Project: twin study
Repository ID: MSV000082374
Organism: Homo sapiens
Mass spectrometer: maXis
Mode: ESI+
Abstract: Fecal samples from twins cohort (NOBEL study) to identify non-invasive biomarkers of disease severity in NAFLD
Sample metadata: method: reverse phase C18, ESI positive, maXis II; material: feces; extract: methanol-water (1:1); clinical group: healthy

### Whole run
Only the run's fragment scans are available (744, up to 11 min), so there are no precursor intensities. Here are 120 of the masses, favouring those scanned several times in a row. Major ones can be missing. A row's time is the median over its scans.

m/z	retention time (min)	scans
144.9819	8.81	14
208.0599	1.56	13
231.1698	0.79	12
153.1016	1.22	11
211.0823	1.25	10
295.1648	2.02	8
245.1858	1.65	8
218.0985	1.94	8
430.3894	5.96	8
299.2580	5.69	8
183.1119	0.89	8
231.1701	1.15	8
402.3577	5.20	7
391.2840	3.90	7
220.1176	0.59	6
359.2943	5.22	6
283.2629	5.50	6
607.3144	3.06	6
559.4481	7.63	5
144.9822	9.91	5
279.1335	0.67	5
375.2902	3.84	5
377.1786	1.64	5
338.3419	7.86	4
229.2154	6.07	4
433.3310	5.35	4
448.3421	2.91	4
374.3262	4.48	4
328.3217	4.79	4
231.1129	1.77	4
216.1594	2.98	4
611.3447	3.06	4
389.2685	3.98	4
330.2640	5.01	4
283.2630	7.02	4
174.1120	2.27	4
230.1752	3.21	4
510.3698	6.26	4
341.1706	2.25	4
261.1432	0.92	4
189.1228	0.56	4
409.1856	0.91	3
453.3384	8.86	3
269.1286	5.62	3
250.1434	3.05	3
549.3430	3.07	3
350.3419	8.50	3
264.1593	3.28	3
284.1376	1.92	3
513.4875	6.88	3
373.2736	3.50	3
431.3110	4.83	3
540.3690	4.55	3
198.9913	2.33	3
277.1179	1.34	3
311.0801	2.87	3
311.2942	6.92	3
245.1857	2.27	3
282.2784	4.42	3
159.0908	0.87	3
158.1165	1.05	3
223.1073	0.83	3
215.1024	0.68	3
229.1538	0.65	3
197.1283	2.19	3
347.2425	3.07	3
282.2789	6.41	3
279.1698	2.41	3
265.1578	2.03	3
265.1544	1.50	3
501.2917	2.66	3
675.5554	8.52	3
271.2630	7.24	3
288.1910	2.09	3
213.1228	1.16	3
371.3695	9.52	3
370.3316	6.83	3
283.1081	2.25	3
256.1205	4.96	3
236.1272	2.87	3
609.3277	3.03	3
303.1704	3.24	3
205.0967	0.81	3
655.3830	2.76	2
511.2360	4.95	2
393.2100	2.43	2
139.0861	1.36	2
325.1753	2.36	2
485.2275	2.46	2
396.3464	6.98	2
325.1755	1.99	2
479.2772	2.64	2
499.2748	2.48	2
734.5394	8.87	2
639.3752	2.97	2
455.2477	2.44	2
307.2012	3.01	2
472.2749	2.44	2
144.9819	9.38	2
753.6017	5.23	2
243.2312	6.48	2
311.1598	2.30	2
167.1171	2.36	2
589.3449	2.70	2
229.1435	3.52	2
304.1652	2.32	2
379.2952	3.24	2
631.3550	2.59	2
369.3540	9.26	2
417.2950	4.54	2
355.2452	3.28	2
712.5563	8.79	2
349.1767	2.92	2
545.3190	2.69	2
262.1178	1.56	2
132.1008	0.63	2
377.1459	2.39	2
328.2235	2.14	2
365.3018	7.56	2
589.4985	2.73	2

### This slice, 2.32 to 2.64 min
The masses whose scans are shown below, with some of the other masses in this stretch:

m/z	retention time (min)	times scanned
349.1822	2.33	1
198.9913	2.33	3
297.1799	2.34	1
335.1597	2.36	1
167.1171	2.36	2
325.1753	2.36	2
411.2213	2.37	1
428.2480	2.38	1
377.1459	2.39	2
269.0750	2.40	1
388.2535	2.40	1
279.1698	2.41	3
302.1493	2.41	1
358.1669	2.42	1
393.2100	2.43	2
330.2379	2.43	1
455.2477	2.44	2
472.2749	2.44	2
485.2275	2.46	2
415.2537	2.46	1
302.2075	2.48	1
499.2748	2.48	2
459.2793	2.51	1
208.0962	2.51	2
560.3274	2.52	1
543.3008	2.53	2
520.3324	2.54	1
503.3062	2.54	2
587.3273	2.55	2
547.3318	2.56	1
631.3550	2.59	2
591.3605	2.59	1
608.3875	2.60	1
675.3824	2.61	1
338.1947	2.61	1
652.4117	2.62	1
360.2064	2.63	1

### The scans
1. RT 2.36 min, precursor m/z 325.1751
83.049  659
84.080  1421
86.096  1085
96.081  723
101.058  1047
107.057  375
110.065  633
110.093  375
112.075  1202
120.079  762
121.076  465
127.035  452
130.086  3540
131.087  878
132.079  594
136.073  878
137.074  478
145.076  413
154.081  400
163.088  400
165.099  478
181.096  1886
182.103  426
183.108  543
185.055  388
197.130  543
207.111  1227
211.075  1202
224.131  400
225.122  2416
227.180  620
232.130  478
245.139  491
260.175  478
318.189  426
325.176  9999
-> Ion formula C16H25N2O5+; adduct and structure open. A better scan would help confirm this. Estimated probability 0.91.
Fragment ions: 83.049 C5H7O+ | 84.080 C5H10N+ | 86.096 C5H12N+ | 96.081 C6H10N+ | 101.058 C5H9O2+ | 112.075 C6H10NO+ | 120.079 C8H10N+ | 121.076 C7H9N2+ | 130.086 C6H12NO2+ | 132.079 C9H10N+ | 145.076 C9H9N2+ | 181.096 C9H13N2O2+ | 185.055 C7H9N2O4+ | 197.130 C15H17+ | 207.111 C11H15N2O2+ | 211.075 C14H11O2+ | 225.122 C11H17N2O3+ | 232.130 C14H18NO2+ (C2H7NO3 lost) | 325.176 C16H25N2O5+ precursor

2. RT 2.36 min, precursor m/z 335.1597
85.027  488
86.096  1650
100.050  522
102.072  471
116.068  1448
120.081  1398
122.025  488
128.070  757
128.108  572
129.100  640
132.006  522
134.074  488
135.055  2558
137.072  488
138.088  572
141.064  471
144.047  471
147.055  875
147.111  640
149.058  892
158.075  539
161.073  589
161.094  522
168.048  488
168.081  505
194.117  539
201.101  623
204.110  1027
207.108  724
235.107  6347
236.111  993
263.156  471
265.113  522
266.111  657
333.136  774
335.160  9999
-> Ion formula probably C17H23N2O5+. A better scan would help confirm this. Estimated probability 0.82.
Fragment ions: 85.027 C4H5O2+ | 86.096 C5H12N+ | 120.081 C8H10N+ | 128.070 C6H10NO2+ | 129.100 C6H13N2O+ | 135.055 C7H7N2O+ | 141.064 C6H9N2O2+ | 147.055 C8H7N2O+ | 147.111 C6H15N2O2+ | 149.058 C9H9O2+ | 161.094 C11H13O+ | 194.117 C11H16NO2+ | 201.101 C12H13N2O+ | 235.107 C12H15N2O3+ | 335.160 C17H23N2O5+ precursor

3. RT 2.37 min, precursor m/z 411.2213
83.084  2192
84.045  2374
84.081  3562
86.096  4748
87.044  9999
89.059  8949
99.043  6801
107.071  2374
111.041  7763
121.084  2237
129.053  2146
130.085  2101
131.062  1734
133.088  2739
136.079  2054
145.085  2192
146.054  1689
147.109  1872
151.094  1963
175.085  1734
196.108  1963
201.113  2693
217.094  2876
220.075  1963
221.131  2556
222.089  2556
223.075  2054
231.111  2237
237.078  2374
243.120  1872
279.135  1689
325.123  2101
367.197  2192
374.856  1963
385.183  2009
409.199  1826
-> Small ions: 121.084 C5H13O3+, 89.059 C4H9O2+, 87.044 C4H7O2+, 86.096 C5H12N+, 84.081 C5H10N+, 84.045 C4H6NO+, 83.084 C6H11+. No confident formula. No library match.

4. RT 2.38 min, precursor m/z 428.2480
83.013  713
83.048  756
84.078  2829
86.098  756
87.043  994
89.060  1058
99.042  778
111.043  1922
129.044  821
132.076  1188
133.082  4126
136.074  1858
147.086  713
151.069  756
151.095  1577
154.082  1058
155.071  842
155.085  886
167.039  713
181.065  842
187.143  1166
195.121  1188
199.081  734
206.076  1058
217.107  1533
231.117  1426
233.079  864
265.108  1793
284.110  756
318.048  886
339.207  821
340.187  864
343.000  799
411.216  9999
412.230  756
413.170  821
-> Small ions: 155.085 C12H11+, 89.060 C4H9O2+, 87.043 C4H7O2+, 83.013 C4H3O2+. No confident formula. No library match.

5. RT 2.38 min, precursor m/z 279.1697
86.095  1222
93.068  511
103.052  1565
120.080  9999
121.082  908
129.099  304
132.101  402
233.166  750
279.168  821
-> Tentatively H-Phe-Leu-OH, CC(C)CC(NC(=O)C(N)Cc1ccccc1)C(=O)O or a related isomer (C15H22N2O3, [M+H]+). Estimated probability 0.53. Class: Carboxylic acids and derivatives.
Fragment ions: 86.095 C5H12N+ | 93.068 C7H9+ | 103.052 C8H7+ | 120.080 C8H10N+ | 132.101 C6H14NO2+ | 279.168 C15H23N2O3+ precursor

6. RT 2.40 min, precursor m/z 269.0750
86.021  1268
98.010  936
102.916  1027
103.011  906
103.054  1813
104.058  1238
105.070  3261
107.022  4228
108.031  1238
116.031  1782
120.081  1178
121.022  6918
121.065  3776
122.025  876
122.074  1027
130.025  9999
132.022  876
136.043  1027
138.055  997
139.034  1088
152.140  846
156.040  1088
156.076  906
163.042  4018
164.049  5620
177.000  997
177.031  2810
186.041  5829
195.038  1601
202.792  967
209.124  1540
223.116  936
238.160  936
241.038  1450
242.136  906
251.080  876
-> Mass differences fit C6H10O5 to 107.022. Small ions: 103.054 C8H7+. No confident formula. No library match.

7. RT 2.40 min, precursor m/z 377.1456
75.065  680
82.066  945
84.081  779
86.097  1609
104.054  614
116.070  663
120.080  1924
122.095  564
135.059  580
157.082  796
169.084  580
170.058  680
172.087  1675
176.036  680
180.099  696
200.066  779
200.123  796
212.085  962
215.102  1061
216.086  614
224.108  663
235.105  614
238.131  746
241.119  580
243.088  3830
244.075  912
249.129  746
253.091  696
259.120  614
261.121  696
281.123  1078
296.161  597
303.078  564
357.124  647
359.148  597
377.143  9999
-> [M+H]+ of C17H20N4O6; best candidate, uncertain: Riboflavin, Cc1cc2nc3c(=O)[nH]c(=O)nc-3n(CC(O)C(O)C(O)CO)c2cc1C. Estimated probability 0.58.
Ranked candidates for C17H20N4O6 [M+H]+: Riboflavin, Cc1cc2nc3c(=O)[nH]c(=O)nc-3n(CC(O)C(O)C(O)CO)c2cc1C, p=0.58 | not listed, p=0.42
Fragment ions: 82.066 C5H8N+ | 84.081 C5H10N+ | 86.097 C5H12N+ | 116.070 C5H10NO2+ | 120.080 C8H10N+ | 122.095 C8H12N+ | 169.084 C9H13O3+ | 170.058 C11H8NO+ | 200.066 C7H10N3O4+ | 212.085 C5H14N3O6+ | 215.102 C9H15N2O4+ | 216.086 C9H14NO5+ | 235.105 C12H15N2O3+ | 238.131 C15H16N3+ | 253.091 C10H13N4O4+ | 261.121 C14H17N2O3+ | 281.123 C12H17N4O4+ (C5H4O2 lost) | 377.143 C17H21N4O6+ precursor

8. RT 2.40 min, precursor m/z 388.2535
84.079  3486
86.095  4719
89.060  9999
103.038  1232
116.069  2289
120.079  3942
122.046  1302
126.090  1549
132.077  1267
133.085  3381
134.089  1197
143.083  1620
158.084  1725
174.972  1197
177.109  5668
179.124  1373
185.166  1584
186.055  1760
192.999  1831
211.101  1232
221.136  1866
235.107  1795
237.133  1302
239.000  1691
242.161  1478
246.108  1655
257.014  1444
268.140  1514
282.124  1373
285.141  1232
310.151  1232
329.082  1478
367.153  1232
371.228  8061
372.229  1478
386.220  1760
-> Ion formula probably C16H38NO9+.

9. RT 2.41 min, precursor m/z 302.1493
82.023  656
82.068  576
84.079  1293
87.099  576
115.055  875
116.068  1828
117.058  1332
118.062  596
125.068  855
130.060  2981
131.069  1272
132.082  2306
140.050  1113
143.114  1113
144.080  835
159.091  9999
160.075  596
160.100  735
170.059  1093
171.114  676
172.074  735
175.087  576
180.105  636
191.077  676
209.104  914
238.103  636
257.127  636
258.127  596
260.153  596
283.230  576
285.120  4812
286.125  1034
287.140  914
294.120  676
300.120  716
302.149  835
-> Likely trp-pro, NC(Cc1c[nH]c2ccccc12)C(=O)N1CCCC1C(=O)O or a close isomer (C16H19N3O3, [M+H]+). Estimated probability 0.85. Class: Carboxylic acids and derivatives.
Fragment ions: 84.079 C5H10N+ | 115.055 C9H7+ | 130.060 C4H8N3O2+ | 131.069 C6H11O3+ | 140.050 C10H6N+ | 144.080 C10H10N+ | 159.091 C10H11N2+ | 160.075 C10H10NO+ | 170.059 C11H8NO+ | 172.074 C11H10NO+ | 175.087 C10H11N2O+ | 257.127 C15H17N2O2+ (CH3NO lost) | 285.120 C16H17N2O3+ (NH3 lost) | 302.149 C16H20N3O3+ precursor

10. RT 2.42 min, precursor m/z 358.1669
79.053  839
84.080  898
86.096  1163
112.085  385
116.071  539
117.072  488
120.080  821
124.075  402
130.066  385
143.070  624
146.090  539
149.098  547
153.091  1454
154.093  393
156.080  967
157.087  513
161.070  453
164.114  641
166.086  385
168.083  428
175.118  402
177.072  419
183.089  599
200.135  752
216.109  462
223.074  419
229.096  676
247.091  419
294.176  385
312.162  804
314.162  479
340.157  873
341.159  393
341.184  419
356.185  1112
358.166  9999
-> Ion formula probably C18H26ClN3NaO+. This ion alone may not settle the call.

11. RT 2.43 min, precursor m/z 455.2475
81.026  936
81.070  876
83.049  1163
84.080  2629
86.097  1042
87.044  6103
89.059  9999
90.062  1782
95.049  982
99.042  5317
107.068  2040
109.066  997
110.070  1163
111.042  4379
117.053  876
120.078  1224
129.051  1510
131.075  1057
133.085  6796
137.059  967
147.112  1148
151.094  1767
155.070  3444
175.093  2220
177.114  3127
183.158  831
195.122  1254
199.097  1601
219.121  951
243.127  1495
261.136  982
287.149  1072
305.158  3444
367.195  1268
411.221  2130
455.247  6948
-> Small ions: 117.053 C5H9O3+, 107.068 C4H11O3+, 89.059 C4H9O2+, 87.044 C4H7O2+, 86.097 C5H12N+, 84.080 C5H10N+, 81.070 C6H9+. No confident formula. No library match.

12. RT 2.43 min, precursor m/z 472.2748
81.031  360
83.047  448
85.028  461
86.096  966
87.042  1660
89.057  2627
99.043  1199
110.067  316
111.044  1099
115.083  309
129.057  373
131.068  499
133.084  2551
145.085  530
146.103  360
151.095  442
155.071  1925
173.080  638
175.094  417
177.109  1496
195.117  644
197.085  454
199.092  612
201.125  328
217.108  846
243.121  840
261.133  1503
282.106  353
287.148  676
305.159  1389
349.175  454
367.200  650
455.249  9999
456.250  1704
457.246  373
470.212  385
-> Ion C20H42NO11+, likely [M+NH4]+ of C20H38O11; structure open. Estimated probability 0.88.
Ranked candidates for C20H38O11 [M+NH4]+: OCCOCCOCCOCCOC=COC=COCCOCCOCCOCCO (in silico), p=0.06 | OCCOCCOCCOCCOC1COC2C(OCCOCCOCCO)COC12 (in silico), p=0.04 | not listed, p=0.90
Fragment ions: 85.028 C4H5O2+ | 87.042 C4H7O2+ | 99.043 C5H7O2+ | 111.044 C6H7O2+ | 131.068 C6H11O3+ | 133.084 C6H13O3+ | 145.085 C7H13O3+ | 151.095 C6H15O4+ | 155.071 C8H11O3+ | 173.080 C8H13O4+ | 175.094 C8H15O4+ | 195.117 C15H15+ | 243.121 C12H19O5+ | 455.249 C20H39O11+ (NH3 lost)

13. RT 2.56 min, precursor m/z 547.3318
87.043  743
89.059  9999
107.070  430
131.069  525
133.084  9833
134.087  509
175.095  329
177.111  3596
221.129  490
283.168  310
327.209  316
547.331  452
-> Likely dodecaethylene glycol, OCCOCCOCCOCCOCCOCCOCCOCCOCCOCCOCCOCCO (C24H50O13, [M+H]+). Estimated probability 0.81. Class: Organooxygen compounds.
Ranked candidates for C24H50O13 [M+H]+: dodecaethylene glycol, OCCOCCOCCOCCOCCOCCOCCOCCOCCOCCOCCOCCO, p=0.81 | not listed, p=0.19
Fragment ions: 87.043 C4H7O2+ | 89.059 C4H9O2+ (*CCOCCO) | 107.070 C4H11O3+ (*OCCOCCO) | 131.069 C6H11O3+ | 133.084 C6H13O3+ (*CCOCCOCCO) | 177.111 C8H17O4+ (*CCOCCOCCOCCO) | 221.129 C17H17+ | 547.331 C24H51O13+ precursor

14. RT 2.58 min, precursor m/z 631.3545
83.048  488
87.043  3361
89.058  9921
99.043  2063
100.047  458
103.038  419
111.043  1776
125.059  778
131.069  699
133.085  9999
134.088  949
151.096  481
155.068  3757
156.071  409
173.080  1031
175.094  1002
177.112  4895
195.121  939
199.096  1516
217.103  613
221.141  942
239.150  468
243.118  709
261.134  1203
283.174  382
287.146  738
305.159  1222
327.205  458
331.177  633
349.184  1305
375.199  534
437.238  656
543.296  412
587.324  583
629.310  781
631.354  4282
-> Ion C28H55O15+, likely [M+H]+ of C28H54O15; structure open. Estimated probability 0.74.
Ranked candidates for C28H54O15 [M+H]+: OCCOCCOCCOCCOCCOCCOC1COC2C(OCCOCCOCCOCCOCCO)COC12 (in silico), p=0.05 | O=C(O)CCCCC(=O)OCCOCCOCCOCCOCCOCCOCCOCCOCCOCCOCCO, p=0.04 | O=C(CCCCC(=O)OCCOCCOCCOCCOCCOCCO)OCCOCCOCCOCCOCCO (in silico), p=0.03 | not listed, p=0.88
Fragment ions: 83.048 C5H7O+ | 87.043 C4H7O2+ | 89.058 C4H9O2+ | 99.043 C5H7O2+ | 103.038 C4H7O3+ | 111.043 C6H7O2+ | 125.059 C7H9O2+ | 131.069 C6H11O3+ | 133.085 C6H13O3+ | 151.096 C6H15O4+ | 155.068 C8H11O3+ | 173.080 C8H13O4+ | 175.094 C8H15O4+ | 177.112 C8H17O4+ | 195.121 C8H19O5+ | 199.096 C10H15O4+ | 261.134 C12H21O6+ | 287.146 C14H23O6+ | 305.159 C14H25O7+ | 349.184 C16H29O8+ | 437.238 C20H37O10+ | 543.296 C24H47O13+ (C4H8O2 lost) | 587.324 C26H51O14+ (C2H4O lost) | 631.354 C28H55O15+ precursor

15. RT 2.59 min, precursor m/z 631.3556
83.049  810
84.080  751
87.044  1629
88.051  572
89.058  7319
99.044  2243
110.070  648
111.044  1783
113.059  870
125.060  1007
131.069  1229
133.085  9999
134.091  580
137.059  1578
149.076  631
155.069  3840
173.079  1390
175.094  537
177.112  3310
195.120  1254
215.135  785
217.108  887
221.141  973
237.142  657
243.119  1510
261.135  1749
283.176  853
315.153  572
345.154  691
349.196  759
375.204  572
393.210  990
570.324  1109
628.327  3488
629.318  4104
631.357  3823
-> Ion C28H55O15+, likely [M+H]+ of C28H54O15; structure open. Estimated probability 0.72.
Ranked candidates for C28H54O15 [M+H]+: OCCOCCOCCOCCOCCOCCOC1COC2C(OCCOCCOCCOCCOCCO)COC12 (in silico), p=0.05 | O=C(O)CCCCC(=O)OCCOCCOCCOCCOCCOCCOCCOCCOCCOCCOCCO, p=0.04 | O=C(CCCCC(=O)OCCOCCOCCOCCOCCOCCO)OCCOCCOCCOCCOCCO (in silico), p=0.03 | not listed, p=0.88
Fragment ions: 83.049 C5H7O+ | 87.044 C4H7O2+ | 89.058 C4H9O2+ | 99.044 C5H7O2+ | 111.044 C6H7O2+ | 113.059 C6H9O2+ | 125.060 C7H9O2+ | 131.069 C6H11O3+ | 133.085 C6H13O3+ | 137.059 C8H9O2+ | 155.069 C8H11O3+ | 173.079 C8H13O4+ | 175.094 C8H15O4+ | 177.112 C8H17O4+ | 195.120 C8H19O5+ | 243.119 C12H19O5+ | 283.176 C12H27O7+ | 345.154 C16H25O8+ | 393.210 C18H33O9+ | 631.357 C28H55O15+ precursor

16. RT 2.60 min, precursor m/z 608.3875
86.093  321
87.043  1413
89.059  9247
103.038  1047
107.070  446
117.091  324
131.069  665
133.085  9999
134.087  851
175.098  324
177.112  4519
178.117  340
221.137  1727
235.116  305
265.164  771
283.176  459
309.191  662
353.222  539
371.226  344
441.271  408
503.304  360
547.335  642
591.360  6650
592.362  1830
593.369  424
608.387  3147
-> Likely HO-PEG13-OH, OCCOCCOCCOCCOCCOCCOCCOCCOCCOCCOCCOCCOCCO (C26H54O14, [M+NH4]+). Estimated probability 0.86. Class: Organooxygen compounds.
Ranked candidates for C26H54O14 [M+NH4]+: HO-PEG13-OH, OCCOCCOCCOCCOCCOCCOCCOCCOCCOCCOCCOCCOCCO, p=0.86 | not listed, p=0.14
Fragment ions: 87.043 C4H7O2+ | 89.059 C4H9O2+ (*CCOCCO) | 103.038 C4H7O3+ | 107.070 C4H11O3+ (*OCCOCCO) | 131.069 C6H11O3+ | 133.085 C6H13O3+ (*CCOCCOCCO) | 177.112 C8H17O4+ (*CCOCCOCCOCCO) | 221.137 C10H21O5+ (*CCOCCOCCOCCOCCO) | 265.164 C12H25O6+ (*CCOCCOCCOCCOCCOCCO) | 591.360 C26H55O14+ (NH3 lost) | 608.387 C26H58NO14+ precursor

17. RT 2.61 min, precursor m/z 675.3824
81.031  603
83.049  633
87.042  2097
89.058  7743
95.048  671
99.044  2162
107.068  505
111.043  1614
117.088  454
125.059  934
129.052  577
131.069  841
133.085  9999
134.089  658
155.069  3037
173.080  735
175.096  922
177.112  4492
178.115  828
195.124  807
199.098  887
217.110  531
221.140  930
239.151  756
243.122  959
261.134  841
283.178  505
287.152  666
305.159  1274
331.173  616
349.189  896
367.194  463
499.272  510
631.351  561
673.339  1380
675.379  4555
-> Ion formula probably C30H59O16+. This ion alone may not settle the call. Estimated probability 0.75.
Fragment ions: 83.049 C5H7O+ | 87.042 C4H7O2+ | 89.058 C4H9O2+ | 95.048 C6H7O+ | 99.044 C5H7O2+ | 107.068 C4H11O3+ | 111.043 C6H7O2+ | 125.059 C7H9O2+ | 131.069 C6H11O3+ | 133.085 C6H13O3+ | 155.069 C8H11O3+ | 173.080 C8H13O4+ | 175.096 C8H15O4+ | 177.112 C8H17O4+ | 243.122 C12H19O5+ | 261.134 C12H21O6+ | 305.159 C14H25O7+ | 331.173 C16H27O7+ | 367.194 C16H31O9+ | 499.272 C22H43O12+ | 631.351 C28H55O15+ (C2H4O lost) | 675.379 C30H59O16+ precursor

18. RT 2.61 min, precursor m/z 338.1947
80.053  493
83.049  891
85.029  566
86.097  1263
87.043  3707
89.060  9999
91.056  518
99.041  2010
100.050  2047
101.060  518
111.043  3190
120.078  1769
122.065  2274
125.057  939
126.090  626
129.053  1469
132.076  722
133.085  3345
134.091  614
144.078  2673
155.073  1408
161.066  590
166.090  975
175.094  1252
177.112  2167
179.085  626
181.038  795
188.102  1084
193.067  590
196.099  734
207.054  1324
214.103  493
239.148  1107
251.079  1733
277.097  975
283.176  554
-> Candidate ion formulas, none certain: C18H28NO5+ 0.53. Assuming C18H28NO5+: fragment formulas: 179.085 C14H11+, 129.053 C6H9O3+, 126.090 C7H12NO+, 111.043 C6H7O2+, 101.060 C5H9O2+, 87.043 C4H7O2+, 86.097 C5H12N+, 85.029 C4H5O2+, 83.049 C5H7O+. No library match.

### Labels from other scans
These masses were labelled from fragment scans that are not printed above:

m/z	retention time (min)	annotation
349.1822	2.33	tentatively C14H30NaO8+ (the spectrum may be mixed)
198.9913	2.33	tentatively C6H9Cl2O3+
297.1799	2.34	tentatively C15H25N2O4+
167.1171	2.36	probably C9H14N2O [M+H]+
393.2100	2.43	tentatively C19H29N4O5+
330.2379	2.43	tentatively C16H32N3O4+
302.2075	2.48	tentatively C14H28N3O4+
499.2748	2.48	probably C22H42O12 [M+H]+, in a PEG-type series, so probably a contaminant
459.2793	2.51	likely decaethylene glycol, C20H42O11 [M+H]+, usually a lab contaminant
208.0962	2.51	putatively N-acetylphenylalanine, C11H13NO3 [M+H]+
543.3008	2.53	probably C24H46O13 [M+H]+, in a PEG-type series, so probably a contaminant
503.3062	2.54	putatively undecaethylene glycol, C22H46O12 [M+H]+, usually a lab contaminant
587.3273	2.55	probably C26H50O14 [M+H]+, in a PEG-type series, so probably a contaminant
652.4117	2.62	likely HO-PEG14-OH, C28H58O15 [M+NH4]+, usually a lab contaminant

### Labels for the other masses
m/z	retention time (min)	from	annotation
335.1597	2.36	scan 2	tentatively C17H23N2O5+
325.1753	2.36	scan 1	probably C16H25N2O5+
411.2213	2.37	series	probably a PEG-type polymer or detergent, one of a series with steps of C2H4O
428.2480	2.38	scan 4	unlabelled
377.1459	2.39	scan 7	tentatively Riboflavin, C17H20N4O6 [M+H]+
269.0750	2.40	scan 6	unlabelled
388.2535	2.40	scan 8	tentatively C16H38NO9+
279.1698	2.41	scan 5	tentatively H-Phe-Leu-OH or an isomer, C15H22N2O3 [M+H]+
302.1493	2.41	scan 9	likely trp-pro or an isomer, C16H19N3O3 [M+H]+
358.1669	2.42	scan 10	tentatively C18H26ClN3NaO+
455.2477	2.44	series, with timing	probably [M+H]+ of the molecule that gives 472.2749 (C20H38O11)
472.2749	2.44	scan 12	probably C20H38O11 [M+NH4]+
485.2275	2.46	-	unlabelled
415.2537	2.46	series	probably a PEG-type polymer or detergent, one of a series with steps of C2H4O
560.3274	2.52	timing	probably [M+NH4]+ of the molecule that gives 543.3008 (C24H46O13), in a PEG-type series, so probably a contaminant
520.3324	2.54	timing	probably [M+NH4]+ of the molecule that gives 503.3062 (putatively undecaethylene glycol), usually a lab contaminant
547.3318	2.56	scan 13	likely dodecaethylene glycol, C24H50O13 [M+H]+, usually a lab contaminant
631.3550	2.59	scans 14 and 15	probably C28H54O15 [M+H]+, in a PEG-type series, so probably a contaminant
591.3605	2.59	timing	probably [M+H]+ of the molecule that gives 608.3875 (likely HO-PEG13-OH), usually a lab contaminant
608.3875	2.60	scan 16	likely HO-PEG13-OH, C26H54O14 [M+NH4]+, usually a lab contaminant
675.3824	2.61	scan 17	tentatively C30H59O16+, in a PEG-type series, so probably a contaminant
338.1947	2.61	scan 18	unlabelled
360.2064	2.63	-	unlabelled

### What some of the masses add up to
- At 2.44 min, 2 masses probably come from one molecule, C20H38O11: 472.2749 [M+NH4]+ and 455.2477 [M+H]+.
- At 2.53 min, 2 masses probably come from one molecule, C24H46O13, in a PEG-type series, so probably a contaminant: 543.3008 [M+H]+ and 560.3274 [M+NH4]+.
- At 2.54 min, 2 masses probably come from one molecule, putatively undecaethylene glycol (C22H46O12), usually a lab contaminant: 503.3062 [M+H]+ and 520.3324 [M+NH4]+.
- At 2.60 min, 2 masses probably come from one molecule, likely HO-PEG13-OH (C26H54O14), usually a lab contaminant: 608.3875 [M+NH4]+ and 591.3605 [M+H]+.